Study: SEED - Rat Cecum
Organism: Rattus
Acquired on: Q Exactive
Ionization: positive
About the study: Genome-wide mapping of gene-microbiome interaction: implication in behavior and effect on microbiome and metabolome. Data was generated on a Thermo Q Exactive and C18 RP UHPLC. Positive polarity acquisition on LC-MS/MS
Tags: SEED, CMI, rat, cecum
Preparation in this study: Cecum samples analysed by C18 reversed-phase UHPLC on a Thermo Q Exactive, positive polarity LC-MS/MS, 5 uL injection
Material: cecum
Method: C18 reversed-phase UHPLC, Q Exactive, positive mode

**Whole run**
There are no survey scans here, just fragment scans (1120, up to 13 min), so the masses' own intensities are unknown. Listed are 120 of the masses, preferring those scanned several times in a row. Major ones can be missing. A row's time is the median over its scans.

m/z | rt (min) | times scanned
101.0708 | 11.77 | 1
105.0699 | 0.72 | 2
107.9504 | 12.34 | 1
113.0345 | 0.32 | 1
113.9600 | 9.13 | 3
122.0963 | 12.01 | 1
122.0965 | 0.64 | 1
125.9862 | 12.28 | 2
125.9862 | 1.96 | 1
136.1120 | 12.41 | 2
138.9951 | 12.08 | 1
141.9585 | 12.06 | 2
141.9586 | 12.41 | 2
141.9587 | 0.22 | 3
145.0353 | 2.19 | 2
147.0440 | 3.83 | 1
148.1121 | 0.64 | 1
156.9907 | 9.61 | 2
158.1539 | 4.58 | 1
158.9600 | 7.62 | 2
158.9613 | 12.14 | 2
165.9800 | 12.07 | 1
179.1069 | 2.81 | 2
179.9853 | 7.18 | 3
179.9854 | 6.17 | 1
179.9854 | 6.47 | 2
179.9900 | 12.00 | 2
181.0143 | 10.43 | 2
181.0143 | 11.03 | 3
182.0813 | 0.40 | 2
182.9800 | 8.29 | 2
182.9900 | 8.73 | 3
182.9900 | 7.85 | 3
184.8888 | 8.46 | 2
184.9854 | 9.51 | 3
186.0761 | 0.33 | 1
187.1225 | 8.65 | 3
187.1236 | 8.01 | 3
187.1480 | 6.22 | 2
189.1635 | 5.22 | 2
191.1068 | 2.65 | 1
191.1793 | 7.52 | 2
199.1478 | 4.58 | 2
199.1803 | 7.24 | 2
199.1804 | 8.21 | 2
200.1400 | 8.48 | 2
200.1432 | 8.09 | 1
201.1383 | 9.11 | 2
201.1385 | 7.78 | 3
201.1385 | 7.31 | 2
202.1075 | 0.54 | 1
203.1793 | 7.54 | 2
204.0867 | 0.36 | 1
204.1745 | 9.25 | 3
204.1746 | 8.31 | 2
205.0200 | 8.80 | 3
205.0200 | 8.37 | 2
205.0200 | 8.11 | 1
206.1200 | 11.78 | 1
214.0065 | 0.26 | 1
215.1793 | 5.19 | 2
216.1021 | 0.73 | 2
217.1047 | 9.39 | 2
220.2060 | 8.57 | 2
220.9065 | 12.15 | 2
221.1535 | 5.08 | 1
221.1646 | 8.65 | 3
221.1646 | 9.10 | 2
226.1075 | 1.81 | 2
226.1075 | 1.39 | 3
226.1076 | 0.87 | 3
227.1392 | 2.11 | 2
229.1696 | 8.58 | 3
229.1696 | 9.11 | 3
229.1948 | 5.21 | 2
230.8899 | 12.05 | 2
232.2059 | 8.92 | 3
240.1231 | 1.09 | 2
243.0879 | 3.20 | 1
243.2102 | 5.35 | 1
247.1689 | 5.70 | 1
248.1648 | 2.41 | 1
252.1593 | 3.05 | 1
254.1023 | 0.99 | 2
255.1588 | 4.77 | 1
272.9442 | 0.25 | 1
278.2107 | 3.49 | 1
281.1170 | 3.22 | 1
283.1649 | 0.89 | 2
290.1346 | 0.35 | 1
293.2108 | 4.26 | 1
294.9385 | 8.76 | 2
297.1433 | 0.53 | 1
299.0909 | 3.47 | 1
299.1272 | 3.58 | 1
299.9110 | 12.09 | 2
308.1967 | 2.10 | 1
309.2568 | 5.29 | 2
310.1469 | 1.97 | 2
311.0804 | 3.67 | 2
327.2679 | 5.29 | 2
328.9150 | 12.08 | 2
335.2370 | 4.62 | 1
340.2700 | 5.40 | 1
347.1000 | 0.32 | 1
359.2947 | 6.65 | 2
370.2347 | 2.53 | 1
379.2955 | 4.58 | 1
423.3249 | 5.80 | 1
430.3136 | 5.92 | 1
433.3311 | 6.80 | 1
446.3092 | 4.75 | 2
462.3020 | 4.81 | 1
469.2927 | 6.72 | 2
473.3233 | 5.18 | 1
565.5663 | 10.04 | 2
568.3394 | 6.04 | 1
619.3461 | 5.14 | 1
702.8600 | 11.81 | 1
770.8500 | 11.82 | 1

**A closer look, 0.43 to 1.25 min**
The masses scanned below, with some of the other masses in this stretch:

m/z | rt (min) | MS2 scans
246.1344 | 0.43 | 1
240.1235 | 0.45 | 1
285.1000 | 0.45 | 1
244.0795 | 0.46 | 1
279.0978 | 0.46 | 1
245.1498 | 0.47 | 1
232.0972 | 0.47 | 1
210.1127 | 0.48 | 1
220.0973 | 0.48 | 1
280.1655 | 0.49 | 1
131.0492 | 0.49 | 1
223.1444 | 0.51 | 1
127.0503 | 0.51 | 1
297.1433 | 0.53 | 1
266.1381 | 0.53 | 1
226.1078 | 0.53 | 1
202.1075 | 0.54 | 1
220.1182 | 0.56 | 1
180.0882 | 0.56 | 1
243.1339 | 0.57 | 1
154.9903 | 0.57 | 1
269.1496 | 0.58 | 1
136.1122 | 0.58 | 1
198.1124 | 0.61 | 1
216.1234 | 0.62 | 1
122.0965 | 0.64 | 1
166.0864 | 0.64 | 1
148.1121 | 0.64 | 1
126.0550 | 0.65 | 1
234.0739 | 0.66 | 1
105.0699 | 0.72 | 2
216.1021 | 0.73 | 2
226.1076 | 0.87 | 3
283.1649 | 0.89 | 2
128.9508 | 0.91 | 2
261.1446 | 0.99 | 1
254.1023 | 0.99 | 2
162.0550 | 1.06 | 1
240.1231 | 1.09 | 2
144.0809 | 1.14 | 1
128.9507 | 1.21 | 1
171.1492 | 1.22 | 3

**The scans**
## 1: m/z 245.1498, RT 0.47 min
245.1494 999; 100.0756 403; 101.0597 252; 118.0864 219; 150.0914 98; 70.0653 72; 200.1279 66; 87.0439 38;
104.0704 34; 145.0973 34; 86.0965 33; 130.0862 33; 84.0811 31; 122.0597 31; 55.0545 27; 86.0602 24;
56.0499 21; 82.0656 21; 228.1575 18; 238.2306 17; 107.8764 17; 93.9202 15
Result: The ion is C11H21N2O4+. Class: Carboxylic acids and derivatives.
Peak assignments:
- m/z 245.1494 precursor
- m/z 200.1279 C10H18NO3+ loss of CH3NO
- m/z 150.0914 C9H12NO+
- m/z 145.0973 C6H13N2O2+
- m/z 130.0862 C6H12NO2+
- m/z 122.0597 C7H8NO+
- m/z 118.0864 C5H12NO2+
- m/z 104.0704 C4H10NO2+
- m/z 101.0597 C5H9O2+
- m/z 100.0756 C5H10NO+
- m/z 87.0439 C4H7O2+
- m/z 86.0965 C5H12N+
- m/z 86.0602 C4H8NO+
- m/z 84.0811 C5H10N+
- m/z 82.0656 C5H8N+
- m/z 70.0653 C4H8N+
- m/z 56.0499 C3H6N+
- m/z 55.0545 C4H7+

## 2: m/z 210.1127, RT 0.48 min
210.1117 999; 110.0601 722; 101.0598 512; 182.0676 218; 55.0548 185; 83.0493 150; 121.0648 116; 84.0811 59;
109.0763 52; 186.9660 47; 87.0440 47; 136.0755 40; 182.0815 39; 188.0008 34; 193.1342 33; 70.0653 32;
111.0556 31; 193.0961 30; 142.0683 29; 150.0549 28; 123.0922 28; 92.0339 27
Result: The ion is C11H16NO3+.
Peak assignments:
- m/z 210.1117 precursor
- m/z 182.0815 C9H12NO3+ loss of C2H4
- m/z 136.0755 C8H10NO+ loss of C3H6O2
- m/z 121.0648 C8H9O+ loss of C3H7NO2
- m/z 110.0601 C6H8NO+
- m/z 101.0598 C5H9O2+
- m/z 87.0440 C4H7O2+
- m/z 84.0811 C5H10N+
- m/z 83.0493 C5H7O+
- m/z 70.0653 C4H8N+
- m/z 55.0548 C4H7+
Possible structures for C11H15NO3 [M+H]+ (probability):
- 5-(4-methyl-2-oxo-1-pyridinyl)pentanoic acid, Cc1ccn(CCCCC(=O)O)c(=O)c1 (0.06)
- 5-(3-methyl-2-oxo-1-pyridinyl)pentanoic acid, Cc1cccn(CCCCC(=O)O)c1=O (0.04)
- something else (0.90)

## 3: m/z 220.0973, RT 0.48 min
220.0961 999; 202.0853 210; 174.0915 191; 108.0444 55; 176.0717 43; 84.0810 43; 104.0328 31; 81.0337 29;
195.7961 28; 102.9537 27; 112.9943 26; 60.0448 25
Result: The ion is C12H14NO3+.
Peak assignments:
- m/z 220.0961 precursor
- m/z 202.0853 C12H12NO2+ loss of H2O
- m/z 174.0915 C11H12NO+ loss of CH2O2
- m/z 108.0444 C6H6NO+
- m/z 84.0810 C5H10N+
- m/z 81.0337 C5H5O+
- m/z 60.0448 C2H6NO+

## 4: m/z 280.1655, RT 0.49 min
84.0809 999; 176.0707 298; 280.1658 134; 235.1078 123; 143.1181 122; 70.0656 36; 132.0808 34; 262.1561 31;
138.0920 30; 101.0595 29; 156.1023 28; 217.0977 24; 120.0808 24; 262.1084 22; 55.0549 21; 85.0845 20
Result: The ion is C14H22N3O3+.
Peak assignments:
- m/z 280.1658 precursor
- m/z 235.1078 C12H15N2O3+ loss of C2H7N
- m/z 176.0707 C10H10NO2+
- m/z 143.1181 C7H15N2O+
- m/z 84.0809 C5H10N+

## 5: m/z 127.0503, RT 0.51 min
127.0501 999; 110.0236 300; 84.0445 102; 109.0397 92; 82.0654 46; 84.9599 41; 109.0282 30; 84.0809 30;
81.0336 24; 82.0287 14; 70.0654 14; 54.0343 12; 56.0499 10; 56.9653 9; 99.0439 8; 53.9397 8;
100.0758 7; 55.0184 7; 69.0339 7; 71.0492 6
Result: Formula C5H6N2O2, ion [M+H]+. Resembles Thymine (Cc1cnc(O)nc1O) but not peak for peak; possibly an isomer. Belongs to Organoheterocyclic compounds / Diazines.
Peak assignments:
- m/z 127.0501 precursor
- m/z 110.0236 C5H4NO2+ loss of NH3
- m/z 109.0397 C5H5N2O+ loss of H2O
- m/z 84.0445 C4H6NO+ loss of HNCO
- m/z 82.0287 C4H4NO+ loss of CH3NO
- m/z 56.0499 C3H6N+ loss of C2HNO2
- m/z 54.0343 C3H4N+ loss of C2H3NO2

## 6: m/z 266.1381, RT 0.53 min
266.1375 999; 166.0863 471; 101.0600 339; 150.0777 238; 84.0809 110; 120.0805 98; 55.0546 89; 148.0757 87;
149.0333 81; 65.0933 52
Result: The ion is C14H20NO4+.
Peak assignments:
- m/z 266.1375 precursor
- m/z 166.0863 C9H12NO2+
- m/z 148.0757 C9H10NO+
- m/z 120.0805 C8H10N+
- m/z 101.0600 C5H9O2+
- m/z 84.0809 C5H10N+
- m/z 55.0546 C4H7+

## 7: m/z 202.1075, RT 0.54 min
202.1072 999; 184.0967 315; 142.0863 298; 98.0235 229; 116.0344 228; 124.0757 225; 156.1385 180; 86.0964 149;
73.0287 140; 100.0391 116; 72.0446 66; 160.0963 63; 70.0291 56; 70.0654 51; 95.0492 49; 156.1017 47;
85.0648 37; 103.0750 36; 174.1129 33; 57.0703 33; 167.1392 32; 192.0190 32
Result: The ion is C9H16NO4+. Class: Organooxygen compounds.
Peak assignments:
- m/z 202.1072 precursor
- m/z 184.0967 C9H14NO3+ loss of H2O
- m/z 174.1129 C8H16NO3+ loss of CO
- m/z 160.0963 C7H14NO3+ loss of C2H2O
- m/z 156.1017 C8H14NO2+ loss of CH2O2
- m/z 142.0863 C7H12NO2+ loss of C2H4O2
- m/z 124.0757 C7H10NO+ loss of C2H6O3
- m/z 116.0344 C4H6NO3+ loss of C5H10O
- m/z 103.0750 C5H11O2+ loss of C4H5NO2
- m/z 100.0391 C4H6NO2+
- m/z 98.0235 C4H4NO2+
- m/z 95.0492 C6H7O+
- m/z 86.0964 C5H12N+
- m/z 85.0648 C5H9O+
- m/z 73.0287 C3H5O2+
- m/z 72.0446 C3H6NO+
- m/z 70.0654 C4H8N+
- m/z 70.0291 C3H4NO+
- m/z 57.0703 C4H9+

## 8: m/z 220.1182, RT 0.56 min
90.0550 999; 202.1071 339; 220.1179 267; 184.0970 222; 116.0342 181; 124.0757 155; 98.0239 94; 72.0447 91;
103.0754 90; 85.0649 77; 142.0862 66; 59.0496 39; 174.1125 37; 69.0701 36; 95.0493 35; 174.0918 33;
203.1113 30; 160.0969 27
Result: [M+H]+, C9H17NO5, C(C)(C)(CO)C(O)C(=O)NCCC(=O)O, pantothenic acid [level 2]. Belongs to Organooxygen compounds.
Peak assignments:
- m/z 220.1179 precursor
- m/z 202.1071 C9H16NO4+ loss of H2O
- m/z 184.0970 C9H14NO3+ loss of 2 H2O
- m/z 174.1125 C8H16NO3+ loss of CH2O2
- m/z 160.0969 C7H14NO3+ loss of C2H4O2
- m/z 142.0862 C7H12NO2+ loss of C2H6O3
- m/z 124.0757 C7H10NO+
- m/z 116.0342 C4H6NO3+
- m/z 103.0754 C5H11O2+
- m/z 98.0239 C4H4NO2+
- m/z 95.0493 C6H7O+
- m/z 90.0550 C3H8NO2+
- m/z 85.0649 C5H9O+
- m/z 72.0447 C3H6NO+
- m/z 69.0701 C5H9+
- m/z 59.0496 C3H7O+

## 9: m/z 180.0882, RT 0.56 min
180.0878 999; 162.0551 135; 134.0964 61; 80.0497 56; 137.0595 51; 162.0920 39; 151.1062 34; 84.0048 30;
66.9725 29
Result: Small ions: 134.0964 C9H12N+.

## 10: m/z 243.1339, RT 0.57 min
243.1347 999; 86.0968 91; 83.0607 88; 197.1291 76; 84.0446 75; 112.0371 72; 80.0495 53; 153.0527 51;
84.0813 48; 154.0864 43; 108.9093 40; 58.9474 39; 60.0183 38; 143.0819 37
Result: The ion is C11H19N2O4+. Class: Carboxylic acids and derivatives.
Peak assignments:
- m/z 243.1347 precursor
- m/z 197.1291 C10H17N2O2+ loss of CH2O2
- m/z 154.0864 C8H12NO2+ loss of C3H7NO2
- m/z 143.0819 C6H11N2O2+
- m/z 86.0968 C5H12N+
- m/z 84.0813 C5H10N+
- m/z 84.0446 C4H6NO+
- m/z 83.0607 C4H7N2+
- m/z 80.0495 C5H6N+
Possible structures for C11H18N2O4 [M+H]+ (probability):
- Pyroglutamylleucine, CC(C)CC(NC(=O)C1CCC(=O)N1)C(=O)O (0.16)
- something else (0.84)

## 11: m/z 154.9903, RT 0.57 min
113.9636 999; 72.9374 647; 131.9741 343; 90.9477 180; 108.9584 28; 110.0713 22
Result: Reads as inorganic or metal-containing ion.

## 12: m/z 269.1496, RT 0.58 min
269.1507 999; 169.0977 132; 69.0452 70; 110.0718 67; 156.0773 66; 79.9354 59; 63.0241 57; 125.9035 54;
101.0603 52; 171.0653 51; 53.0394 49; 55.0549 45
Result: Best ion formula, uncertain: C13H21N2O4+. This scan alone may not settle the call.
Peak assignments:
- m/z 269.1507 precursor
- m/z 171.0653 C8H11O4+ loss of C5H10N2
- m/z 169.0977 C8H13N2O2+
- m/z 101.0603 C5H9O2+
- m/z 69.0452 C3H5N2+
- m/z 55.0549 C4H7+
- m/z 53.0394 C4H5+
Possible structures for C13H21N2O4 [M]+ (probability):
- O=C(O)CCCCn1cc[n+](CCCCC(=O)O)c1 (in silico) (0.10)
- something else (0.90)

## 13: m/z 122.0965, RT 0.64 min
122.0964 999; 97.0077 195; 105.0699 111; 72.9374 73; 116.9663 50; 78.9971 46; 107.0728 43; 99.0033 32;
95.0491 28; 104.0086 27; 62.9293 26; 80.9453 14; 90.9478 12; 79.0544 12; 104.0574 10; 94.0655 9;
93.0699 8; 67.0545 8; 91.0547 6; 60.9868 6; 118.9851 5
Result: The ion is C8H12N+.

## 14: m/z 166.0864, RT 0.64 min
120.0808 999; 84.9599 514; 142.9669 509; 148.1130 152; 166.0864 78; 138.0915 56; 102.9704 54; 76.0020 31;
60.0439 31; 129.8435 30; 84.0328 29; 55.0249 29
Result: Likely Phenylalanine, NC(Cc1ccccc1)C(=O)O (C9H11NO2, [M+H]+). Some main peaks are unassigned, so the spectrum may be mixed.

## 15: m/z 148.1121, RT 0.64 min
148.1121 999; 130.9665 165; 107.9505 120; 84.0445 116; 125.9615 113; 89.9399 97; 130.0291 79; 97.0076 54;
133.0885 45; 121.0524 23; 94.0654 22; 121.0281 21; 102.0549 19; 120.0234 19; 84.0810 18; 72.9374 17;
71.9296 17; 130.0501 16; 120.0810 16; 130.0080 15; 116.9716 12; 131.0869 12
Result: Best ion formula, uncertain: C10H14N+. This ion alone may not settle the call.

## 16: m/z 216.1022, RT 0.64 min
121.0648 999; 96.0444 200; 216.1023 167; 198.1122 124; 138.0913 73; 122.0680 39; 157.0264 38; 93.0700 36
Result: C13H14NO2+; most likely C13H13NO2 as [M+H]+. No structure assigned.
Peak assignments:
- m/z 216.1023 precursor
- m/z 121.0648 C8H9O+ loss of C5H5NO
- m/z 96.0444 C5H6NO+

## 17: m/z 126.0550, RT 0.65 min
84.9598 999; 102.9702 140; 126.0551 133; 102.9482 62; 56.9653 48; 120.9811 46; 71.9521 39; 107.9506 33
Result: The ion is C6H8NO2+. This scan alone may not settle the call. Some main peaks are unassigned, so the spectrum may be mixed.

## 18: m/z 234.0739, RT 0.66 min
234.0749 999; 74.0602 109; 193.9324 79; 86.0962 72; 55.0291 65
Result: Best ion formula, uncertain: C10H13NNaO4+. This ion alone may not settle the call.

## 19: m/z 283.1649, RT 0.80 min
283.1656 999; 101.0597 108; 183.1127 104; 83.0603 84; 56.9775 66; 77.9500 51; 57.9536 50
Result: Best ion formula, uncertain: C14H23N2O4+. This ion alone may not settle the call.
Peak assignments:
- m/z 283.1656 precursor
- m/z 183.1127 C9H15N2O2+
- m/z 101.0597 C5H9O2+
- m/z 83.0603 C4H7N2+

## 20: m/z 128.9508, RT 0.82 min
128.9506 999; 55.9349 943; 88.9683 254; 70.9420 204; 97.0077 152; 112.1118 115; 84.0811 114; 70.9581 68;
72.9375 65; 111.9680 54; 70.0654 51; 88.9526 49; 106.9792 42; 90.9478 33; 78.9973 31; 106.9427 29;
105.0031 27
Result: Reads as inorganic or metal-containing ion.

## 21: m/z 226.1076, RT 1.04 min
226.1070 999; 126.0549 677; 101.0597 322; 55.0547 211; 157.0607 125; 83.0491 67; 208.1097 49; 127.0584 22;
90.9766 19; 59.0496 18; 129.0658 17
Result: Best ion formula, uncertain: C11H16NO4+.
Peak assignments:
- m/z 226.1070 precursor
- m/z 126.0549 C6H8NO2+
- m/z 101.0597 C5H9O2+
- m/z 83.0491 C5H7O+
- m/z 55.0547 C4H7+
Possible structures for C11H15NO4 [M+H]+ (probability):
- 5-(3-hydroxy-2-methyl-4-oxo-1-pyridinyl)pentanoic acid, Cc1c(O)c(=O)ccn1CCCCC(=O)O (0.35)
- something else (0.65)

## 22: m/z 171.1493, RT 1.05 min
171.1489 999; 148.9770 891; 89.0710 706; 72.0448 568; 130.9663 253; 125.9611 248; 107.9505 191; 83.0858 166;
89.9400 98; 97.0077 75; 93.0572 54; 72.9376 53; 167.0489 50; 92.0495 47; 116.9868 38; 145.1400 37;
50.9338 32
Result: Best ion formula, uncertain: C9H19N2O+.

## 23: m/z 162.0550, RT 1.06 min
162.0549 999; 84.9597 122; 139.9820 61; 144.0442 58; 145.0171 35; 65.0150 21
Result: C9H8NO2+; most likely C9H7NO2 as [M+H]+. No structure assigned.

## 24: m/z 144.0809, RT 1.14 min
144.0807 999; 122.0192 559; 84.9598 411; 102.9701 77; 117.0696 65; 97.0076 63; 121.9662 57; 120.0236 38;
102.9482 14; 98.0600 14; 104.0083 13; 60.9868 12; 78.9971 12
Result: Reads as inorganic or metal-containing ion. This scan alone may not settle the call.

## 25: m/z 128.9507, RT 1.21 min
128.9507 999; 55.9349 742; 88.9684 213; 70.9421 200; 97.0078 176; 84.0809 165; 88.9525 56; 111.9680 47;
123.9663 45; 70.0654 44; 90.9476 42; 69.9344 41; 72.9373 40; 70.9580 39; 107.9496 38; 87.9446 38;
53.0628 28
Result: Reads as inorganic or metal-containing ion.

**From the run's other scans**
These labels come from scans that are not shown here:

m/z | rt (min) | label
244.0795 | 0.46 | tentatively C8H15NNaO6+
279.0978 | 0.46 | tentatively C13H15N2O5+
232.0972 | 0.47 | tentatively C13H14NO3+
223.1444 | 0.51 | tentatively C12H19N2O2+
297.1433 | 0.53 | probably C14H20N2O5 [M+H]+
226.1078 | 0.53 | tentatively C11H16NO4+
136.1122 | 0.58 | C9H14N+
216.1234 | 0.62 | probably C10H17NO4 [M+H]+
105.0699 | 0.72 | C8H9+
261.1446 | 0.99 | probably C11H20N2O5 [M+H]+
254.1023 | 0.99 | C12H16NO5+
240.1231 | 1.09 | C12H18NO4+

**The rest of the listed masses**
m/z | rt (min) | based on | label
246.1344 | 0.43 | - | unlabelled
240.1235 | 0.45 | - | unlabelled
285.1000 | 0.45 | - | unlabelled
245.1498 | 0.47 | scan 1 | C11H21N2O4+
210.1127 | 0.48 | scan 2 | C11H16NO3+
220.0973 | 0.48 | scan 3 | C12H14NO3+
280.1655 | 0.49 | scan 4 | C14H22N3O3+
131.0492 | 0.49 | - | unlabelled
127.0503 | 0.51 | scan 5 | tentatively Thymine or an isomer, C5H6N2O2 [M+H]+
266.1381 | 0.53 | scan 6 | C14H20NO4+
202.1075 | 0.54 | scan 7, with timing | probably [M+H-H2O]+ of the molecule that gives 220.1182 (putatively pantothenic acid)
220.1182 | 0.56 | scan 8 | putatively pantothenic acid, C9H17NO5 [M+H]+
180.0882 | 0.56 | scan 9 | unlabelled
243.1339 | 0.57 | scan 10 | C11H19N2O4+
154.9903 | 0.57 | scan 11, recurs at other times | probably an inorganic or metal-containing ion (perhaps background, or a peak's tail)
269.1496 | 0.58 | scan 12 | tentatively C13H21N2O4+
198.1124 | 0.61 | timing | probably [M+H-H2O]+ of the molecule that gives 216.1234 (C10H17NO4)
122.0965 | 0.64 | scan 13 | probably C8H12N+
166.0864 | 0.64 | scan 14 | likely Phenylalanine, C9H11NO2 [M+H]+ (the spectrum may be mixed)
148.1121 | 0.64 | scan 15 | tentatively C10H14N+
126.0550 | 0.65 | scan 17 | probably C6H8NO2+ (the spectrum may be mixed)
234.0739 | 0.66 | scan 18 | tentatively C10H13NNaO4+
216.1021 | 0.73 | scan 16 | probably C13H13NO2 [M+H]+
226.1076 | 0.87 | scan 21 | tentatively C11H16NO4+
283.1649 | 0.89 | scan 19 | tentatively C14H23N2O4+
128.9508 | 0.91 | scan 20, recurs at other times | probably an inorganic or metal-containing ion (perhaps background, or a peak's tail)
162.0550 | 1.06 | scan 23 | probably C9H7NO2 [M+H]+
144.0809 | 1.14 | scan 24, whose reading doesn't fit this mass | unlabelled
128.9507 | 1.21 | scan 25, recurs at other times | probably an inorganic or metal-containing ion (perhaps background, or a peak's tail)
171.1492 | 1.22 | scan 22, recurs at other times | tentatively C9H19N2O+ (perhaps background, or a peak's tail)

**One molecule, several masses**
- At 0.56 min, 2 masses probably come from one molecule, putatively pantothenic acid (C9H17NO5): 220.1182 [M+H]+ and 202.1075 [M+H-H2O]+.
- At 0.62 min, 2 masses probably come from one molecule, C10H17NO4: 216.1234 [M+H]+ and 198.1124 [M+H-H2O]+.